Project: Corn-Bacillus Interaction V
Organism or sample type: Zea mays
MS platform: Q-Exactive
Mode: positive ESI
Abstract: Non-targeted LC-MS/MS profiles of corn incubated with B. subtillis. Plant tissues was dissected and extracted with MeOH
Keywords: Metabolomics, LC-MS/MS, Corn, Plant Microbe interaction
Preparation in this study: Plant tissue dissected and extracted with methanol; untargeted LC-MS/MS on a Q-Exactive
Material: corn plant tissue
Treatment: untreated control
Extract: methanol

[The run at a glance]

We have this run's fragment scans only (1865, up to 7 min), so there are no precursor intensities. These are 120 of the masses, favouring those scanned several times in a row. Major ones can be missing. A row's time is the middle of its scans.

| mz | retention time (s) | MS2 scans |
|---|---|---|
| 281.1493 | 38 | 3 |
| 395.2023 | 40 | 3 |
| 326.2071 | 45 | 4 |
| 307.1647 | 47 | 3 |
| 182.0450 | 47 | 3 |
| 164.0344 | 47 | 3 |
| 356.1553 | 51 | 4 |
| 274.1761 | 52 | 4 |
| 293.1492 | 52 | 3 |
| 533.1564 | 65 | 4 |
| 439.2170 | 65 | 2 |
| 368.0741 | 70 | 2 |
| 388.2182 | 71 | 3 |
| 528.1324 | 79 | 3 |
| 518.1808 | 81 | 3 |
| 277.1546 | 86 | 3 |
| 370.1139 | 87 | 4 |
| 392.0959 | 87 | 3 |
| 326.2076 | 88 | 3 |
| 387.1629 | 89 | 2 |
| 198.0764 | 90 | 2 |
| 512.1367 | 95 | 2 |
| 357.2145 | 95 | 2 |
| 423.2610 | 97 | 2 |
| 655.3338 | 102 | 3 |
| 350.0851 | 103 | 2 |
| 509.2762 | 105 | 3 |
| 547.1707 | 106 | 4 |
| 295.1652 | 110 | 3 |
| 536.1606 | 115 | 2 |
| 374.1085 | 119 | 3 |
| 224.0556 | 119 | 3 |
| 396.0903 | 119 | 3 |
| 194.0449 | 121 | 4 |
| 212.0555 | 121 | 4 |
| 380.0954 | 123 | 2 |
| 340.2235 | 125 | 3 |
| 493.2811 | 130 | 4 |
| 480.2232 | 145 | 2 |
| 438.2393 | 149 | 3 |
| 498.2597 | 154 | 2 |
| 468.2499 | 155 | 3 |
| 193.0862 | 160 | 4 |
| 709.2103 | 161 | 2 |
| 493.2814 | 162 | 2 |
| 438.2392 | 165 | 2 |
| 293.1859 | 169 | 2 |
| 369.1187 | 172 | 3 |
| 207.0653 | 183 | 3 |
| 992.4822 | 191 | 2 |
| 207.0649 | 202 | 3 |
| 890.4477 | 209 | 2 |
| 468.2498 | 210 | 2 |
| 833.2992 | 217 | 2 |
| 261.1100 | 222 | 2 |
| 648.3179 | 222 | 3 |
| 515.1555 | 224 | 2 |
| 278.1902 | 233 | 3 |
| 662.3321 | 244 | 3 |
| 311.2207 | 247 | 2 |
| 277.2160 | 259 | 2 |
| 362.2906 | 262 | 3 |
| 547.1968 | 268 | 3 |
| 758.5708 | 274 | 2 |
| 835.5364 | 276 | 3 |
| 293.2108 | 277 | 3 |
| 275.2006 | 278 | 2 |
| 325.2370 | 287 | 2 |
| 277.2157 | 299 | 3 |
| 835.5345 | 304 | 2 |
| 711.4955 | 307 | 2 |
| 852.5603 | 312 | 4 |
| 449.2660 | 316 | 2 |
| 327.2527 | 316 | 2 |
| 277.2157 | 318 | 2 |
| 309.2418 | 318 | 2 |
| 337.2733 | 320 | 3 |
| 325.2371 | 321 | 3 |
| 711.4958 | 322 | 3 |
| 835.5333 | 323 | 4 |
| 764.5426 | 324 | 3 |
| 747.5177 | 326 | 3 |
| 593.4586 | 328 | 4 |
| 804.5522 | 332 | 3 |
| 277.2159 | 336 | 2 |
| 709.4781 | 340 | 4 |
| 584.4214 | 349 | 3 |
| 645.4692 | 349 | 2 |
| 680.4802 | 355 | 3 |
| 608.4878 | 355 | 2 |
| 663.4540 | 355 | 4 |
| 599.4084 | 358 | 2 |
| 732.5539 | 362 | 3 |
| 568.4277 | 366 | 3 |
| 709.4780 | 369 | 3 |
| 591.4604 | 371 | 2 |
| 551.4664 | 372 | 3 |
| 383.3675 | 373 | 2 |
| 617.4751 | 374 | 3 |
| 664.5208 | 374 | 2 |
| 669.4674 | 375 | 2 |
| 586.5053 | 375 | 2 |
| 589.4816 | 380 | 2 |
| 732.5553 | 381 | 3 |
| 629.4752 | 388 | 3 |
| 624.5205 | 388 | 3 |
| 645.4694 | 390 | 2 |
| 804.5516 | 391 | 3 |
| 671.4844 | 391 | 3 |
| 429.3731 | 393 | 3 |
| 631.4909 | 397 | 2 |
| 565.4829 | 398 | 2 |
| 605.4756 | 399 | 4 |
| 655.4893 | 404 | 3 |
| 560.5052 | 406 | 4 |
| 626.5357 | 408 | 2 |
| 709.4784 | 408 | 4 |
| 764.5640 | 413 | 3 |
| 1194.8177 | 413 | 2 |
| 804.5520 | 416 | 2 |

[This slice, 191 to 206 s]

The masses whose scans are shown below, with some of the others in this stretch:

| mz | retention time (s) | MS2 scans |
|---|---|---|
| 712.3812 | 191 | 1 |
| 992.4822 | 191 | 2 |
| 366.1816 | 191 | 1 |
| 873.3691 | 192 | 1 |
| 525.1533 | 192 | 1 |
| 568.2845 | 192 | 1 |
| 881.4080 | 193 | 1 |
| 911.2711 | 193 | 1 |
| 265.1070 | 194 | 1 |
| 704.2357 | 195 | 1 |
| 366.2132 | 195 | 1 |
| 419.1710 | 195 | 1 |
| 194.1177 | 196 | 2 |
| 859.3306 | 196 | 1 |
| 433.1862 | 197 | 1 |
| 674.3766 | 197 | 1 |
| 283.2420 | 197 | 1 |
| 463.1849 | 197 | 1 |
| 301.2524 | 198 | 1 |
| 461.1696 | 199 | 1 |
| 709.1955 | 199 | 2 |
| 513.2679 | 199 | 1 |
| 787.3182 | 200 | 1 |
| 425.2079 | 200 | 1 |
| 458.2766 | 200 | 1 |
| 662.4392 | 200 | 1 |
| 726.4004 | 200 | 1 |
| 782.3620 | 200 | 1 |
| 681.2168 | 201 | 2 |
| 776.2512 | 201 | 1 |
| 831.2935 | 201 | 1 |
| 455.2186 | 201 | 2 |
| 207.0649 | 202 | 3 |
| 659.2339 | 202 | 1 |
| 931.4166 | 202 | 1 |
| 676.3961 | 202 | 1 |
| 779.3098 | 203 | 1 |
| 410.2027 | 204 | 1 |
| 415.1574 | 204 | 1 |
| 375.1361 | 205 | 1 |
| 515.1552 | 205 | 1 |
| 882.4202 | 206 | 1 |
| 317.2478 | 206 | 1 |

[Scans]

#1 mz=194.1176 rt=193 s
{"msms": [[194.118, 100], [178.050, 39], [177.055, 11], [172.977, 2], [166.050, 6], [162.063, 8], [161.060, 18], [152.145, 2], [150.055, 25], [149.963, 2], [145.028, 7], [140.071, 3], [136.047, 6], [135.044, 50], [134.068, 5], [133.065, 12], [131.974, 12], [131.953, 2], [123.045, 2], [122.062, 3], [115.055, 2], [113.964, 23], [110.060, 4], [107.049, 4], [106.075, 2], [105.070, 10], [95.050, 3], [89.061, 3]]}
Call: C11H16NO2+; most likely C11H15NO2 as [M+H]+. No structure assigned.

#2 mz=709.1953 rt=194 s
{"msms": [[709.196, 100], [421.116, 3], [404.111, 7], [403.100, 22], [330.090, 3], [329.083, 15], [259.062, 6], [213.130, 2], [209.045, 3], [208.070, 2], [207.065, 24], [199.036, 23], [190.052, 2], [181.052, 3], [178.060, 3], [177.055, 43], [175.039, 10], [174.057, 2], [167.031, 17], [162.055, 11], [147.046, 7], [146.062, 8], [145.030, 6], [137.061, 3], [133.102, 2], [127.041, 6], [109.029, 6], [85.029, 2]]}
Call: Tentatively COc1cc(C=CC(=O)OC2C(O)C(CO)OC2(COC(C)=O)OC2OC(COC(C)=O)C(O)C(OC(C)=O)C2OC(C)=O)ccc1O or a related isomer (C30H38O18, [M+Na]+). (p = 0.51). Class: Carboxylic acids and derivatives.
Peak formulas, by exact mass:
709.196 = C30H38NaO18+ precursor
404.111 = C20H20O9+•
403.100 = C18H20NaO9+
329.083 = C12H18NaO9+
209.045 = C10H9O5+
207.065 = C11H11O4+
199.036 = C10H8NaO3+
177.055 = C10H9O3+
175.039 = C10H7O3+
167.031 = C6H8NaO4+
137.061 = C8H9O2+
109.029 = C6H5O2+
85.029 = C4H5O2+

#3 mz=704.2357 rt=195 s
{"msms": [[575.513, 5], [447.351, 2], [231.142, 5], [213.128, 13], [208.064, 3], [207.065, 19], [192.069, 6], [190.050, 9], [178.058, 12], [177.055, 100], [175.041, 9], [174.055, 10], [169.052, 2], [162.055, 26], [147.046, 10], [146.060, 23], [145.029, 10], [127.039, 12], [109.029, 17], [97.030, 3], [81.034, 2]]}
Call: Tentative composition C30H42NO18+. (p = 0.82). Class: Carboxylic acids and derivatives.
Peak formulas, by exact mass:
213.128 = C15H17O+
207.065 = C11H11O4+
190.050 = C10H8NO3+
177.055 = C10H9O3+
174.055 = C10H8NO2+
162.055 = C9H8NO2+
145.029 = C9H5O2+
127.039 = C6H7O3+
109.029 = C6H5O2+

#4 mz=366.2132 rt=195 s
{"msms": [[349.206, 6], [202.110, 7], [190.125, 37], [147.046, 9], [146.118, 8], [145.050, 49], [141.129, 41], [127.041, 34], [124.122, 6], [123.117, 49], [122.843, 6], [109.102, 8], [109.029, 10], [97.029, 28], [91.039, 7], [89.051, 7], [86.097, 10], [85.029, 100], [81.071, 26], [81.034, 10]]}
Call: By mass alone: 146.118 C7H16NO2+, 123.117 C9H15+, 109.029 C6H5O2+, 91.039 C3H7O3+, 85.029 C4H5O2+. No confident formula. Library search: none.

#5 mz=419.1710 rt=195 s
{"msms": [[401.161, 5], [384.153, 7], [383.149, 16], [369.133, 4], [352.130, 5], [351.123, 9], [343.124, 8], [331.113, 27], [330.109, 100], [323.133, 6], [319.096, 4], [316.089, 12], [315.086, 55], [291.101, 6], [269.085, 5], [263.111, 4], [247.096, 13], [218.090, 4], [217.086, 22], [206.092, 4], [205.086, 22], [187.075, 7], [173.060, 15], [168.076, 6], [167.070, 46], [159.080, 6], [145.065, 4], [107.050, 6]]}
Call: [M+H]+ of C22H26O8; probably syringaresinol, COc1cc(C2OCC3C(c4cc(OC)c(O)c(OC)c4)OCC23)cc(OC)c1O or a near isomer. (p = 0.80).
Peak formulas, by exact mass:
401.161 = C22H25O7+
383.149 = C22H23O6+
351.123 = C21H19O5+
330.109 = C18H18O6+•
315.086 = C17H15O6+
291.101 = C19H15O3+
247.096 = C14H15O4+
217.086 = C13H13O3+
205.086 = C12H13O3+
187.075 = C12H11O2+
173.060 = C11H9O2+
167.070 = C9H11O3+
159.080 = C11H11O+
145.065 = C10H9O+
Possible structures for C22H26O8 [M+H]+ (probability):
syringaresinol, COc1cc(C2OCC3C(c4cc(OC)c(O)c(OC)c4)OCC23)cc(OC)c1O, p=0.42
not listed, p=0.58

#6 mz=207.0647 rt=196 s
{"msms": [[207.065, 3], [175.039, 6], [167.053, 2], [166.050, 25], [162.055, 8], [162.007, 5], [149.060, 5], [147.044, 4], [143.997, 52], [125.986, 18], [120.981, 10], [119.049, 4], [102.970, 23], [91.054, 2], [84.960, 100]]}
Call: Reads as calcium adduct ion (CaC5H15N2O4+). (p = 0.87)

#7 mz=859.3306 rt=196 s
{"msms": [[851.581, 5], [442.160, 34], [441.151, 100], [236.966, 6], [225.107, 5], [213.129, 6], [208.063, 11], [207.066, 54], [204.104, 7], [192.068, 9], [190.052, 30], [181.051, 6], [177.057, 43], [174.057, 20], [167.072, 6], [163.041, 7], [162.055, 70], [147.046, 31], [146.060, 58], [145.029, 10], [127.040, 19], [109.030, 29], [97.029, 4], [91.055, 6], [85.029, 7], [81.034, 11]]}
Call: By mass alone: 85.029 C4H5O2+, 81.034 C5H5O+. No confident formula. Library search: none.

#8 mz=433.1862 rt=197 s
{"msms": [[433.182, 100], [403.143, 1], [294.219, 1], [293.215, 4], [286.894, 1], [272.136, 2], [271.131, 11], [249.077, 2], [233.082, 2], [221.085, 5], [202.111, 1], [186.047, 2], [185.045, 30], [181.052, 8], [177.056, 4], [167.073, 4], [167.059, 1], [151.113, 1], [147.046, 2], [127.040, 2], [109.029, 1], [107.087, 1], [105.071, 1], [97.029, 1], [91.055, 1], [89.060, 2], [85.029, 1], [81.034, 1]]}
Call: By mass alone: 127.040 C6H7O3+, 89.060 C4H9O2+. No confident formula. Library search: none.

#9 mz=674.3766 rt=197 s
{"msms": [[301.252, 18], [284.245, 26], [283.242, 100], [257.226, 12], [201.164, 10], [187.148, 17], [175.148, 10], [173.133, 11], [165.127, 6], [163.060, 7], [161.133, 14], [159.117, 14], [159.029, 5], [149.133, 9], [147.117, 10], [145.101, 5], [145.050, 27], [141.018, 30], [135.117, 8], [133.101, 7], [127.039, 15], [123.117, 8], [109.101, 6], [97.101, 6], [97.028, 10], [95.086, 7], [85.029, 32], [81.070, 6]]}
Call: C33H56NO13+; most likely C33H52O13 as [M+NH4]+. No structure assigned. (p = 0.92). Class: Steroids and steroid derivatives.
Peak formulas, by exact mass:
301.252 = C21H33O+
283.242 = C21H31+
257.226 = C19H29+
201.164 = C15H21+
187.148 = C14H19+
175.148 = C13H19+
173.133 = C13H17+
165.127 = C11H17O+
163.060 = C6H11O5+
161.133 = C12H17+
159.117 = C12H15+
159.029 = C6H7O5+
149.133 = C11H17+
147.117 = C11H15+
145.101 = C11H13+
145.050 = C6H9O4+
141.018 = C6H5O4+
135.117 = C10H15+
133.101 = C10H13+
127.039 = C6H7O3+
123.117 = C9H15+
109.101 = C8H13+
97.101 = C7H13+
97.028 = C5H5O2+
95.086 = C7H11+
85.029 = C4H5O2+
81.070 = C6H9+

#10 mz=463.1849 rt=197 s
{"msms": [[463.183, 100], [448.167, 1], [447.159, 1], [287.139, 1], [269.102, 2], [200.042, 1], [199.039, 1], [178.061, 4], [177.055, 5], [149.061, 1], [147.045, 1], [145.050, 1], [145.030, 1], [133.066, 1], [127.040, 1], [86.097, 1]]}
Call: Likely Diferuloyl putrescine, COc1cc(C=CC(=O)NCCCCNC(=O)C=Cc2ccc(O)c(OC)c2)ccc1O (C24H28N2O6, [M+Na]+). (p = 0.85). Class: Cinnamic acids and derivatives. This ion alone may not settle the call.
Peak formulas, by exact mass:
463.183 = C24H28N2NaO6+ precursor
287.139 = C16H19N2O3+
269.102 = C13H17O6+
200.042 = C7H8N2O5+•
199.039 = C12H7O3+
177.055 = C10H9O3+ feruloyl acylium
145.050 = C6H9O4+
133.066 = C9H9O+
127.040 = C7H6NNa+•
86.097 = C5H12N+

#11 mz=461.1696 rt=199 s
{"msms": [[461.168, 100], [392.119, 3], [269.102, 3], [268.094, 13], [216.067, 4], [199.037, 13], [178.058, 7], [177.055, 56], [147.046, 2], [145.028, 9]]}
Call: C24H26N2NaO6+; most likely C24H26N2O6 as [M+Na]+. No structure assigned. (p = 0.78). Class: Cinnamic acids and derivatives.
Peak formulas, by exact mass:
461.168 = C24H26N2NaO6+ precursor
269.102 = C13H17O6+
268.094 = C14H15NNaO3+
216.067 = C12H10NO3+
199.037 = C10H8NaO3+
177.055 = C10H9O3+
145.028 = C9H5O2+
Possible structures for C24H26N2O6 [M+Na]+ (probability):
COc1cc(C=CC(=O)NCC=CCNC(=O)C=Cc2ccc(O)c(OC)c2)ccc1O (in silico), p=0.10
COc1cc(C=CC(=O)NC2CCC2NC(=O)C=Cc2ccc(O)c(OC)c2)ccc1O (in silico), p=0.05
COc1ccc(C=CC(=O)NC2CC(NC(=O)C=Cc3ccc(OC)c(O)c3)C2)cc1O, p=0.04
COc1cc(C=CC(=O)N2CCN(C(=O)C=Cc3ccc(O)c(OC)c3)CC2)ccc1O, p=0.03
not listed, p=0.78

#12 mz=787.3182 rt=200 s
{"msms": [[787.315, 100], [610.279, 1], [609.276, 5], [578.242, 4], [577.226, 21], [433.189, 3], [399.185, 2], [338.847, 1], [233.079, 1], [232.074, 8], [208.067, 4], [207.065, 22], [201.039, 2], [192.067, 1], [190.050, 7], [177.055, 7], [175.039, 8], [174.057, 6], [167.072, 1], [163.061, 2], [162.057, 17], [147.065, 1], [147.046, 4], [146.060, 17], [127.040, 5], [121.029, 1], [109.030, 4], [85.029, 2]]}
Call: By mass alone: 85.029 C4H5O2+. No confident formula. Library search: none.

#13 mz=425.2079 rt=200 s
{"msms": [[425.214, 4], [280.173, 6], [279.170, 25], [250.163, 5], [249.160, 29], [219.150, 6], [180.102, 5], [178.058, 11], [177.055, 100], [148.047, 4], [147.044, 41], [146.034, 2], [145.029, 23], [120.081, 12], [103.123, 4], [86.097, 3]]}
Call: C24H29N2O5+; most likely C24H28N2O5 as [M+H]+. No structure assigned. (p = 0.98). Class: Cinnamic acids and derivatives.
Peak formulas, by exact mass:
279.170 = C15H23N2O3+
249.160 = C14H21N2O2+
219.150 = C13H19N2O+
180.102 = C10H14NO2+
177.055 = C10H9O3+
147.044 = C9H7O2+
145.029 = C9H5O2+
120.081 = C8H10N+
Possible structures for C24H28N2O5 [M+H]+ (probability):
COc1cc(C=CC(=O)NCCCCCNC(=O)C=Cc2ccc(O)cc2)ccc1O (in silico), p=0.22
not listed, p=0.78

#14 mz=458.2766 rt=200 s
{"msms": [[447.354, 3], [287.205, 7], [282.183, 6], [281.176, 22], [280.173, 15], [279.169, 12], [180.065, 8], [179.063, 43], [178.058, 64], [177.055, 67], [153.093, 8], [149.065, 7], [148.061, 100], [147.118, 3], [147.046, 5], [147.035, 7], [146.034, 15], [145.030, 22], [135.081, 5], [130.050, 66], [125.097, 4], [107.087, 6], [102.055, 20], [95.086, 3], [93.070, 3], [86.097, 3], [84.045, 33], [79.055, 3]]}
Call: By mass alone: 130.050 C5H8NO3+, 102.055 C4H8NO2+, 84.045 C4H6NO+. No confident formula. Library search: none.

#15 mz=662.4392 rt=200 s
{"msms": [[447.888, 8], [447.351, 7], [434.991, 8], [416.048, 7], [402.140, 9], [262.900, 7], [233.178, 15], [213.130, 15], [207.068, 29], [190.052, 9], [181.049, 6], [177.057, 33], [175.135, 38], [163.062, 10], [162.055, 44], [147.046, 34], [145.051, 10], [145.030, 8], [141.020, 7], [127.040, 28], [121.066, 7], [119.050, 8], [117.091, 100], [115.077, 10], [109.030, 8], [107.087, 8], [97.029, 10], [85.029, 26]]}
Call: By mass alone: 145.051 C7H5N4+, 117.091 C6H13O2+, 97.029 C5H5O2+, 85.029 C4H5O2+. No confident formula. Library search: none.

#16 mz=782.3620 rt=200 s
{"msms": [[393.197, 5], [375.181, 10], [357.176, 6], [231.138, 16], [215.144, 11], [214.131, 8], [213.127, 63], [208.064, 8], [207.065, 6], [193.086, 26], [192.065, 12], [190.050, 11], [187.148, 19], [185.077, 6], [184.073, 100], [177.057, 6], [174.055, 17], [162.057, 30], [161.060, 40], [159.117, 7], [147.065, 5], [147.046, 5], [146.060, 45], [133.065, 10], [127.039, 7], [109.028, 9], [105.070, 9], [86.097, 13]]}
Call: By mass alone: 159.117 C12H15+, 127.039 C6H7O3+, 109.028 C6H5O2+, 105.070 C8H9+, 86.097 C5H12N+. No confident formula. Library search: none.

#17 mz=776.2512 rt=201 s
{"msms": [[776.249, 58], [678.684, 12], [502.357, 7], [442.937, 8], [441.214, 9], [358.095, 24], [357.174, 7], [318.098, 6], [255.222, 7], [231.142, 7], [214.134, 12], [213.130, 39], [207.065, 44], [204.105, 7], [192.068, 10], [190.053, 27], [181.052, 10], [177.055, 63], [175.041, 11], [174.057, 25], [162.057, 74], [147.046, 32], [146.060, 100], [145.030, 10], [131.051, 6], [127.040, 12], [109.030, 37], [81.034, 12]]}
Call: No confident formula. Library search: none.

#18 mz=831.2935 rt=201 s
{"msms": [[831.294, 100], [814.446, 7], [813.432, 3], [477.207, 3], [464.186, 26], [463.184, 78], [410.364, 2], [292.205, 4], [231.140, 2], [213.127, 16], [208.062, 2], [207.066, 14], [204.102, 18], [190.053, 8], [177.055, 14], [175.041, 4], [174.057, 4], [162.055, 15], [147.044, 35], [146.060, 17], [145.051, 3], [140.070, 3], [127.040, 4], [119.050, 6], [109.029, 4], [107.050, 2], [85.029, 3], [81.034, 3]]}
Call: Tentative composition C41H48N2NaO15+. This ion alone may not settle the call. (p = 0.81).
Peak formulas, by exact mass:
831.294 = C41H48N2NaO15+ precursor
463.184 = C24H28N2NaO6+
292.205 = C21H26N+
213.127 = C15H17O+
207.066 = C11H11O4+
204.102 = C12H14NO2+
177.055 = C10H9O3+
162.055 = C9H8NO2+
147.044 = C9H7O2+
146.060 = C9H8NO+
127.040 = C6H7O3+
119.050 = C8H7O+
109.029 = C6H5O2+
85.029 = C4H5O2+

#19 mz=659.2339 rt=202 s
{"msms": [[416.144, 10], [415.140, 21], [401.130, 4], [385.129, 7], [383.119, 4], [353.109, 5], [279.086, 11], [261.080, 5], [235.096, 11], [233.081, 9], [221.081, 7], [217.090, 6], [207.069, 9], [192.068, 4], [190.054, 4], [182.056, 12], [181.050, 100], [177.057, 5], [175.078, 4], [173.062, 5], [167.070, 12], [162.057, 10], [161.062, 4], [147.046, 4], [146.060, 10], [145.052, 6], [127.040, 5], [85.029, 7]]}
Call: C33H39O14+; most likely C33H38O14 as [M+H]+. No structure assigned. (p = 0.75).
Peak formulas, by exact mass:
415.140 = C22H23O8+
401.130 = C14H25O13+
385.129 = C21H21O7+
383.119 = C14H23O12+
353.109 = C13H21O11+
279.086 = C14H15O6+
235.096 = C13H15O4+
233.081 = C13H13O4+
221.081 = C12H13O4+
181.050 = C9H9O4+
167.070 = C9H11O3+

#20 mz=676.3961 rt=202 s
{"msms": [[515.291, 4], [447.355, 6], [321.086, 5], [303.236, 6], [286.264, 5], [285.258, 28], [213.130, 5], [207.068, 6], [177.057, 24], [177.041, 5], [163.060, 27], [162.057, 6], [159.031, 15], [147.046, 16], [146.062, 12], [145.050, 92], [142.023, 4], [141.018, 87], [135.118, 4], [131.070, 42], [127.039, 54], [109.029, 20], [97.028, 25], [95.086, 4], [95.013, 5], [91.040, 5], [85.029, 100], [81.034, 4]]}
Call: By mass alone: 131.070 C6H11O3+, 127.039 C6H7O3+, 109.029 C6H5O2+, 97.028 C5H5O2+, 91.040 C3H7O3+, 85.029 C4H5O2+. No confident formula. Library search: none.

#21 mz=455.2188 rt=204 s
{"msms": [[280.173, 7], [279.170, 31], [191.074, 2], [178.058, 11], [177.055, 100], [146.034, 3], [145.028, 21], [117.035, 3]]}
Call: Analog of Diferuloyl putrescine (COc1cc(C=CC(=O)NCCCCNC(=O)C=Cc2ccc(O)c(OC)c2)ccc1O); mass difference +14.0157, +CH2. 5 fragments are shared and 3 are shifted. Ion C25H31N2O6+, neutral C25H30N2O6. Reads as one more CH2 (methylated form or homolog). The scaffold is a hypothesis.
Peak formulas, by exact mass:
279.170 = C15H23N2O3+
177.055 = C10H9O3+
145.028 = C9H5O2+

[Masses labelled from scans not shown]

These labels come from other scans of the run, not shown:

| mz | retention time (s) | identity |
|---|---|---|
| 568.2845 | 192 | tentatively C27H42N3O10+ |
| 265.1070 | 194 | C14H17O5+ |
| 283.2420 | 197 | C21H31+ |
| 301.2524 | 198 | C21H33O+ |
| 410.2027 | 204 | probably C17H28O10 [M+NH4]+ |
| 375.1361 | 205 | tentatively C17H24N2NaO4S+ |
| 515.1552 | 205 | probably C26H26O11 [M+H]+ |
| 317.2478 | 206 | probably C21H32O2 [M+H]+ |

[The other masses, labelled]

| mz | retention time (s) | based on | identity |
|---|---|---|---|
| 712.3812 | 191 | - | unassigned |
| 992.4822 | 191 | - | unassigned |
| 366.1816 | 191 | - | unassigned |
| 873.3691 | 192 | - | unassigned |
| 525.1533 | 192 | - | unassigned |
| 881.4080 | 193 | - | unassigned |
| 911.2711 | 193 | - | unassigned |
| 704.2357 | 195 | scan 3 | tentatively C30H42NO18+ |
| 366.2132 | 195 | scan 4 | unassigned |
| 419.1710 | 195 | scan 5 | likely syringaresinol or an isomer, C22H26O8 [M+H]+ |
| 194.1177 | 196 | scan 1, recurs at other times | probably C11H15NO2 [M+H]+ (perhaps background, or a peak's tail) |
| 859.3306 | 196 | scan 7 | unassigned |
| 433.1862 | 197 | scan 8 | unassigned |
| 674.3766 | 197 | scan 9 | probably C33H52O13 [M+NH4]+ |
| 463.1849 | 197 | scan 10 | likely Diferuloyl putrescine, C24H28N2O6 [M+Na]+ |
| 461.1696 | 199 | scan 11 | probably C24H26N2O6 [M+Na]+ |
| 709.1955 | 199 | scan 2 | tentatively COc1cc(C=CC(=O)OC2C(O)C(CO)OC2(COC(C)=O)OC2OC(COC(C)=O)C(O)C(OC(C)=O)C2OC(C)=O)ccc1O or an isomer, C30H38O18 [M+Na]+ |
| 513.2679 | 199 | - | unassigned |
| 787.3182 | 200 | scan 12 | unassigned |
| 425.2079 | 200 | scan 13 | probably C24H28N2O5 [M+H]+ |
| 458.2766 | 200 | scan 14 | unassigned |
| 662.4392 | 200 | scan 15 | unassigned |
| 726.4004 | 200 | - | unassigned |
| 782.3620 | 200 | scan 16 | unassigned |
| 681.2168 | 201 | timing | probably [M+Na]+ of the molecule that gives 659.2339 (C33H38O14) |
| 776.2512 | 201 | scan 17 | unassigned |
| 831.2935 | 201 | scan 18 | tentatively C41H48N2NaO15+ |
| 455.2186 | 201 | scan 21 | C25H31N2O6+ |
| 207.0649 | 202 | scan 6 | probably a calcium adduct ion |
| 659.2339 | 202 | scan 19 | probably C33H38O14 [M+H]+ |
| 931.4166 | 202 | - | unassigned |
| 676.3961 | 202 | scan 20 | unassigned |
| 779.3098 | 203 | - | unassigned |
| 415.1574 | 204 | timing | probably [M+Na]+ of the molecule that gives 410.2027 (C17H28O10) |
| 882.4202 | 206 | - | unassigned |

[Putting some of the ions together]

- At 202 s, 2 masses probably come from one molecule, C33H38O14: 659.2339 [M+H]+ and 681.2168 [M+Na]+.
- At 204 s, 2 masses probably come from one molecule, C17H28O10: 410.2027 [M+NH4]+ and 415.1574 [M+Na]+.